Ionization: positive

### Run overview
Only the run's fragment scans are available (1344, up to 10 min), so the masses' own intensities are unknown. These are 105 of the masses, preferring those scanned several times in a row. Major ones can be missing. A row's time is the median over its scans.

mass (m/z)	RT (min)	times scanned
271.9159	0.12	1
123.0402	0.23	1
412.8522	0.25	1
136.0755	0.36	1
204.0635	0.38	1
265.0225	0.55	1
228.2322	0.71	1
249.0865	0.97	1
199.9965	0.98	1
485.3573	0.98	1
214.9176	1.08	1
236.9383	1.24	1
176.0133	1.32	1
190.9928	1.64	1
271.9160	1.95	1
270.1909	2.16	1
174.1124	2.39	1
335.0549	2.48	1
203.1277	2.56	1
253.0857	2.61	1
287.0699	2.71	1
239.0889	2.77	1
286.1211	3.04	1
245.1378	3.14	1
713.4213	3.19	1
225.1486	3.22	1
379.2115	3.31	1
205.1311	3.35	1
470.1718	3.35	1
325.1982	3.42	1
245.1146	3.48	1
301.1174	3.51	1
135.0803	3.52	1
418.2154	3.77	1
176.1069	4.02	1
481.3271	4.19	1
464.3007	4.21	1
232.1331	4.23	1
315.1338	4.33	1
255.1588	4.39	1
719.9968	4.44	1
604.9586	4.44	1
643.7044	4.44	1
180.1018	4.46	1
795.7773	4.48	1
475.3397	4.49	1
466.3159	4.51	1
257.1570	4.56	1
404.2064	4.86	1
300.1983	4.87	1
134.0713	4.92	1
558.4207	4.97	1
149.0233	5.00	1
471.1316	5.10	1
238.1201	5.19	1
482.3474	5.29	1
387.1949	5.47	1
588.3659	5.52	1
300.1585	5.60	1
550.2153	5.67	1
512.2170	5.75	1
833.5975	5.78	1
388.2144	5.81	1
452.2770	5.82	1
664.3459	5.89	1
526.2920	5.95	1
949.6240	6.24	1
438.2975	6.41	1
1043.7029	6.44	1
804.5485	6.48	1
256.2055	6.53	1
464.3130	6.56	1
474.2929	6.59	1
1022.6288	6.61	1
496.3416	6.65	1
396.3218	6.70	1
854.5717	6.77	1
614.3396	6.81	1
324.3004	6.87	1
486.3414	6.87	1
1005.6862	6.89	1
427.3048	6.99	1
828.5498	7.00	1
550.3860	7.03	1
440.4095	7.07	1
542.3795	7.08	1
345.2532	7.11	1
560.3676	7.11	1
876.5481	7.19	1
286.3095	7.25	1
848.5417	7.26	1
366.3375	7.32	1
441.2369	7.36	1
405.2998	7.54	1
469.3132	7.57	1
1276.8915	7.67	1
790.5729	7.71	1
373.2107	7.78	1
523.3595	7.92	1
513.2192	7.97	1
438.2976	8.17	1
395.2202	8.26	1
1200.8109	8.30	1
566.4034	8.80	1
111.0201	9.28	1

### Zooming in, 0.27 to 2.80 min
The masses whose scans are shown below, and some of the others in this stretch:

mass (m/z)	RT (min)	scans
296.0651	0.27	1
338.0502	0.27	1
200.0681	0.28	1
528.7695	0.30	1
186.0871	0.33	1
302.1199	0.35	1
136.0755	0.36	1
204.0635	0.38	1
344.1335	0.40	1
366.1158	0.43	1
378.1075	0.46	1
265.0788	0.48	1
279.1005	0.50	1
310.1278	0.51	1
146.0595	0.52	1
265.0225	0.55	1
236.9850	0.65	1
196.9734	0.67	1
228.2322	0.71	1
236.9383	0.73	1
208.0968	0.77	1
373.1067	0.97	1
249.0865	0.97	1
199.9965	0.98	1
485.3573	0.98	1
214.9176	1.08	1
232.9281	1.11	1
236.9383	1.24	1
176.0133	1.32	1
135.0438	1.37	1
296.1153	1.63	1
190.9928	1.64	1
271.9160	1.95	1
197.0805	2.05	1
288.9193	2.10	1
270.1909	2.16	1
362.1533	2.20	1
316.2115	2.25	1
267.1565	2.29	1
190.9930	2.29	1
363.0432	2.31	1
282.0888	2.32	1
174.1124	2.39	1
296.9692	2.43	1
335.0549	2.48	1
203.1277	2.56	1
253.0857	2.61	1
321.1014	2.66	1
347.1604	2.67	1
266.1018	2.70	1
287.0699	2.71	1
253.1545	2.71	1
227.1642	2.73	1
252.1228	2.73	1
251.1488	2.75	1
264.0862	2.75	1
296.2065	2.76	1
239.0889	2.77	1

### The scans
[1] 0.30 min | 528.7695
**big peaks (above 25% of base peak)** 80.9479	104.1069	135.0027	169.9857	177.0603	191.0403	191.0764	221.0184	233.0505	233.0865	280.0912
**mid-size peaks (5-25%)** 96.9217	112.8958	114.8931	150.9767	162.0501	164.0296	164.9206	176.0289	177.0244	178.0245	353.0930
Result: Small ions: 104.1069 C5H14NO+. No formula scored well. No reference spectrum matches.

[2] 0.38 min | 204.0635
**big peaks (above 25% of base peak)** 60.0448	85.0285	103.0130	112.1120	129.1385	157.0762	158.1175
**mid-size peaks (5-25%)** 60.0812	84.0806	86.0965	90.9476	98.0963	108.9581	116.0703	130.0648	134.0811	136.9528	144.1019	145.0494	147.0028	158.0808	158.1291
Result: Small ions: 116.0703 C5H10NO2+, 85.0285 C4H5O2+, 84.0806 C5H10N+, 60.0812 C3H10N+, 60.0448 C2H6NO+. No formula scored well. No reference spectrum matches.

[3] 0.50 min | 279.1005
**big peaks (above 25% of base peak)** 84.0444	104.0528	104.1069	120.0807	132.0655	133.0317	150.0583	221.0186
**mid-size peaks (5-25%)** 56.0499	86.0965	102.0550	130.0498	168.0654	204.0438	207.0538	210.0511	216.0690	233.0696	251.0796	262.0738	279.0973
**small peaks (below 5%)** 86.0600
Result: Neutral losses: C5H7NO3 to 150.0583. [M+H]+ of C10H18N2O5S; best candidate, uncertain: gamma-Glutamylmethionine, CSCCC(NC(=O)CCC(N)C(=O)O)C(=O)O. Estimated probability 0.64.
Chance of each structure for C10H18N2O5S [M+H]+: gamma-Glutamylmethionine, CSCCC(NC(=O)CCC(N)C(=O)O)C(=O)O: 0.64; other: 0.36

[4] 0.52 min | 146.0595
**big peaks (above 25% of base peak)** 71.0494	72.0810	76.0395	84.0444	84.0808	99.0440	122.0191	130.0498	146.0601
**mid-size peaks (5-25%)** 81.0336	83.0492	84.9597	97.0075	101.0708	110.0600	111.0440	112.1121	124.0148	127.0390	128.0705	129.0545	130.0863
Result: Ion formula probably C9H8NO+. A better scan would help confirm this. Some main peaks are unassigned, so the spectrum may be mixed.

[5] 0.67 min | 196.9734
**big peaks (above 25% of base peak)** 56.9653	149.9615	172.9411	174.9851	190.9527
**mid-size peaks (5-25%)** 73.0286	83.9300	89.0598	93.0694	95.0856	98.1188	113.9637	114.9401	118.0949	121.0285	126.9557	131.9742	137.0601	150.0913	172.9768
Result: Reads as inorganic or metal-containing ion. Estimated probability 0.80.

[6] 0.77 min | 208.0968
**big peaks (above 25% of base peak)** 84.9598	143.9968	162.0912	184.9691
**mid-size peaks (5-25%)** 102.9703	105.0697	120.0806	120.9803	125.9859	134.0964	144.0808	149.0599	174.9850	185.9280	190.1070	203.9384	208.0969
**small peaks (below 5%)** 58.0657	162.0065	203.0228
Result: Neutral losses: CH2O2 to 162.0912, C2H2O3 to 134.0964. Ion formula probably C11H14NO3+. Some main peaks are unassigned, so the spectrum may be mixed.

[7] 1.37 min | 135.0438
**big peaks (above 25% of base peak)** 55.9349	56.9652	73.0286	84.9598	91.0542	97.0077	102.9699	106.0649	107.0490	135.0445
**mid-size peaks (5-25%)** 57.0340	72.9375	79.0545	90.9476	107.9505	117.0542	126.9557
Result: Neutral losses: CO to 107.0490, CO2 to 91.0542. Ion formula probably C8H7O2+. Possibly formed in the source.

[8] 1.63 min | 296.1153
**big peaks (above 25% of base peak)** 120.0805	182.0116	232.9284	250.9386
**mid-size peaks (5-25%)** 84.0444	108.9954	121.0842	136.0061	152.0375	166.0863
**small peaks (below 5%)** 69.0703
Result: C11H22NO6S+; most likely C11H21NO6S as [M+H]+. No structure assigned. Estimated probability 0.81.
Chance of each structure for C11H21NO6S [M+H]+: CCCCCC(=O)CC(NCCS(=O)(=O)O)C(=O)O (in silico): 0.19; other: 0.81

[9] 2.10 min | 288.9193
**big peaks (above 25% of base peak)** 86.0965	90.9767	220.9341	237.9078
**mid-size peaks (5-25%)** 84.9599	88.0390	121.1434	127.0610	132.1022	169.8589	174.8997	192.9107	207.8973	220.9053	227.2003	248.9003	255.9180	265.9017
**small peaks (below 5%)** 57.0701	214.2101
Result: Reads as inorganic or metal-containing ion. Estimated probability 0.80.

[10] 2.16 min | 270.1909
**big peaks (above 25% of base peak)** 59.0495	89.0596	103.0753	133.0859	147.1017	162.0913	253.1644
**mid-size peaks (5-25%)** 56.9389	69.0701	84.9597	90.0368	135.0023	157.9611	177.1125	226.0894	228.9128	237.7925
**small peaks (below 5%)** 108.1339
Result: Neutral losses: NH3 to 253.1644. Likely 2,5,8,11,14-Pentaoxahexadecan-16-ol, COCCOCCOCCOCCOCCO (C11H24O6, [M+NH4]+). Estimated probability 0.89.
Chance of each structure for C11H24O6 [M+NH4]+: 2,5,8,11,14-Pentaoxahexadecan-16-ol, COCCOCCOCCOCCOCCO: 0.89; other: 0.11

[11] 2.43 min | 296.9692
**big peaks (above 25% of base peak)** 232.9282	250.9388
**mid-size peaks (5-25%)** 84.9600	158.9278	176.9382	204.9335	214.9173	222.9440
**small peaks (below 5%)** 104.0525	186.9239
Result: Reads as inorganic or metal-containing ion. Estimated probability 0.80.

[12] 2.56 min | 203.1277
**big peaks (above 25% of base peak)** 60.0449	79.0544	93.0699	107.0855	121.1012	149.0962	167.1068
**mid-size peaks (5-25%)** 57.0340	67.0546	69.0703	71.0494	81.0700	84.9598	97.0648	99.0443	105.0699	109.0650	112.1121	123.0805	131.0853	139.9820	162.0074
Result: C10H19O4+; most likely C10H18O4 as [M+H]+. No structure assigned. Estimated probability 0.90.

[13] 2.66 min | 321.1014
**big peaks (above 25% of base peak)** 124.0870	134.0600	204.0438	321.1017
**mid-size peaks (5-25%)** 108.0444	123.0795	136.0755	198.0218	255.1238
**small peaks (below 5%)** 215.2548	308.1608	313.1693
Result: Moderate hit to N4-Acetylsulfamethazine, Cc1cc(C)nc(NS(=O)(=O)c2ccc(N=C(C)O)cc2)n1; C14H16N4O3S as [M+H]+. The formula is firmer than the structure.

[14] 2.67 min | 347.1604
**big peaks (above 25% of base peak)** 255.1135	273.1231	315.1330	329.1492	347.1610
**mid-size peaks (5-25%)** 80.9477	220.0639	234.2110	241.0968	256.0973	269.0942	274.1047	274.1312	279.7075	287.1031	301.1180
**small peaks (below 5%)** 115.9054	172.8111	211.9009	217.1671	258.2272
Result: Ion formula C18H23N2O5+; adduct and structure open. Estimated probability 0.99.

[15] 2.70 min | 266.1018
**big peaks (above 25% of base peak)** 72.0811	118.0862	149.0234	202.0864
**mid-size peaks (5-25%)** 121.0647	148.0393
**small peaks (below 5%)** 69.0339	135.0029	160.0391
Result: C13H16NO5+; most likely C13H15NO5 as [M+H]+. No structure assigned. Estimated probability 1.00.
Chance of each structure for C13H15NO5 [M+H]+: 2-(1-carboxybutylcarbamoyl)benzoic acid, CCCC(NC(=O)c1ccccc1C(=O)O)C(=O)O: 0.18; 2-[(1-carboxy-2-methylpropyl)carbamoyl]benzoic acid, CC(C)C(NC(=O)c1ccccc1C(=O)O)C(=O)O: 0.10; other: 0.72

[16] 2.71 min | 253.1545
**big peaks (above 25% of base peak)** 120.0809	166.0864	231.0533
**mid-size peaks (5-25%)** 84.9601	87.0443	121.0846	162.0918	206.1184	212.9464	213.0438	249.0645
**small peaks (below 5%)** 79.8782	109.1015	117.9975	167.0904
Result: Ion formula probably C13H21N2O3+. The call may need more than this one scan. Estimated probability 0.55.

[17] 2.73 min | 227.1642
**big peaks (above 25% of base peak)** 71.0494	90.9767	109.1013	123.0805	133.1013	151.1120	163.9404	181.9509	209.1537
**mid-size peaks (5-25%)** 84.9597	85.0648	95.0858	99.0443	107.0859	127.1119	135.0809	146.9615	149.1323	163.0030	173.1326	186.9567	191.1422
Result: C13H23O3+; most likely C13H22O3 as [M+H]+. No structure assigned. Estimated probability 0.93.

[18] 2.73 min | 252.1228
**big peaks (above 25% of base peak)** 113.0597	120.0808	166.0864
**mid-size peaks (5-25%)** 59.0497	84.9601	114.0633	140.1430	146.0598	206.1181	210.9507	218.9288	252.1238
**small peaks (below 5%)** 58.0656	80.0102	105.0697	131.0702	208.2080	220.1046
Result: C13H18NO4+; most likely C13H17NO4 as [M+H]+. No structure assigned. Estimated probability 0.93. Likely class: Carboxylic acids and derivatives.
Chance of each structure for C13H17NO4 [M+H]+: CC(CO)C(=O)NC(Cc1ccccc1)C(=O)O: 0.30; 2-[[(2S)-2-hydroxybutanoyl]amino]-3-phenylpropanoic acid, CCC(O)C(=O)NC(Cc1ccccc1)C(=O)O (in silico): 0.05; other: 0.65

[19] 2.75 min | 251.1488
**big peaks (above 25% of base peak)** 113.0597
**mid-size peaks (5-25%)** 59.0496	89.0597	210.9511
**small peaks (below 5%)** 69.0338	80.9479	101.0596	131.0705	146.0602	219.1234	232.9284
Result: C11H23O6+; most likely C11H22O6 as [M+H]+. No structure assigned. Estimated probability 0.95.

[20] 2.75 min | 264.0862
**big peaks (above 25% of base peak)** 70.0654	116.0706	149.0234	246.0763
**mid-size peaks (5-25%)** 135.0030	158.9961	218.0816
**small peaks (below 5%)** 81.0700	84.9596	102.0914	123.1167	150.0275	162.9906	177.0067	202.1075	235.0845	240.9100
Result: C13H14NO5+; most likely C13H13NO5 as [M+H]+. No structure assigned. Estimated probability 1.00.
Chance of each structure for C13H13NO5 [M+H]+: O=C(O)c1ccccc1C(=O)N1CCCC1C(=O)O (in silico): 0.22; other: 0.78

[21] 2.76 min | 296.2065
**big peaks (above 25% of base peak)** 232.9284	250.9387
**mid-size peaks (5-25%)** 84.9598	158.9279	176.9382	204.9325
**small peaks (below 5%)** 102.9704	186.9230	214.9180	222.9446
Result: Reads as inorganic or metal-containing ion. Estimated probability 0.80.

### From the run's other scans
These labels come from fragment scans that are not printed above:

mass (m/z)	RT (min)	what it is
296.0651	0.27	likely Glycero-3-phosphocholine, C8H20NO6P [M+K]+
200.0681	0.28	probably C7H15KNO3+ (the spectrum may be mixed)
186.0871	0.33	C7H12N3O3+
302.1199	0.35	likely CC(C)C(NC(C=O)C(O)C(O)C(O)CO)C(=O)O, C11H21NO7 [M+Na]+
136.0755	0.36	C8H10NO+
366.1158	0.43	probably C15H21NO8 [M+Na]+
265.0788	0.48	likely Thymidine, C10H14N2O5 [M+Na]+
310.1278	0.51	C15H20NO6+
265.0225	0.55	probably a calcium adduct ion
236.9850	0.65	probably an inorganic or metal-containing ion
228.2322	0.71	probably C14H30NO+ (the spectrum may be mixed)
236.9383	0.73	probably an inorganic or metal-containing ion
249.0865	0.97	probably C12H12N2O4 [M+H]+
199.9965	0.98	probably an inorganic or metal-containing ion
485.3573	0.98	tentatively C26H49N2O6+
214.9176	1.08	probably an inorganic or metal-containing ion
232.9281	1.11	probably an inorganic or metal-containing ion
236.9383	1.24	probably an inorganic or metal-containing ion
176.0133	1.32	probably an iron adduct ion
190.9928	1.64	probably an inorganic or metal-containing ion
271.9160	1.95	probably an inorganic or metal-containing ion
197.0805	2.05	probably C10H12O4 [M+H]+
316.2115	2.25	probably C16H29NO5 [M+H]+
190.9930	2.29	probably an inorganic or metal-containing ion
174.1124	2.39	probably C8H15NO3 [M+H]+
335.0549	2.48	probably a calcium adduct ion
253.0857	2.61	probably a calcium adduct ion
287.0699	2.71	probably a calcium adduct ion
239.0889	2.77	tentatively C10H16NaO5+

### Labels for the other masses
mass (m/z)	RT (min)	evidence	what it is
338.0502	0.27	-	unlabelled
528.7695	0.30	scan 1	unlabelled
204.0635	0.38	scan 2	unlabelled
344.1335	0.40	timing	probably [M+H]+ of the molecule that gives 366.1158 (C15H21NO8)
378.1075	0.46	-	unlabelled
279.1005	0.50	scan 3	tentatively gamma-Glutamylmethionine, C10H18N2O5S [M+H]+
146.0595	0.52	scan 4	tentatively C9H8NO+ (the spectrum may be mixed)
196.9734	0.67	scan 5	probably an inorganic or metal-containing ion
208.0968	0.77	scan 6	tentatively C11H14NO3+ (the spectrum may be mixed)
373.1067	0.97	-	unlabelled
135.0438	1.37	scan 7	tentatively C8H7O2+
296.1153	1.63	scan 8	probably C11H21NO6S [M+H]+
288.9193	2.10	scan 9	probably an inorganic or metal-containing ion
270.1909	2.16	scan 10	likely 2,5,8,11,14-Pentaoxahexadecan-16-ol, C11H24O6 [M+NH4]+, usually a lab contaminant
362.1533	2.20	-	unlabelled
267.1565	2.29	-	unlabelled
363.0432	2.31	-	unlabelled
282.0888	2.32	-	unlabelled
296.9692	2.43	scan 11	probably an inorganic or metal-containing ion
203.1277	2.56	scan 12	probably C10H18O4 [M+H]+
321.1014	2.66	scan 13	tentatively N4-Acetylsulfamethazine or an isomer, C14H16N4O3S [M+H]+
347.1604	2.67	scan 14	C18H23N2O5+
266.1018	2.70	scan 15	probably C13H15NO5 [M+H]+
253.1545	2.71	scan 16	tentatively C13H21N2O3+
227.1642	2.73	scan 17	probably C13H22O3 [M+H]+
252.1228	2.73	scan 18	probably C13H17NO4 [M+H]+
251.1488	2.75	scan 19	probably C11H22O6 [M+H]+
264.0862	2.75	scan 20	probably C13H13NO5 [M+H]+
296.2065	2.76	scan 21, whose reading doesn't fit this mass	unlabelled

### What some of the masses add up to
- At 0.43 min, 2 masses probably come from one molecule, C15H21NO8: 366.1158 [M+Na]+ and 344.1335 [M+H]+.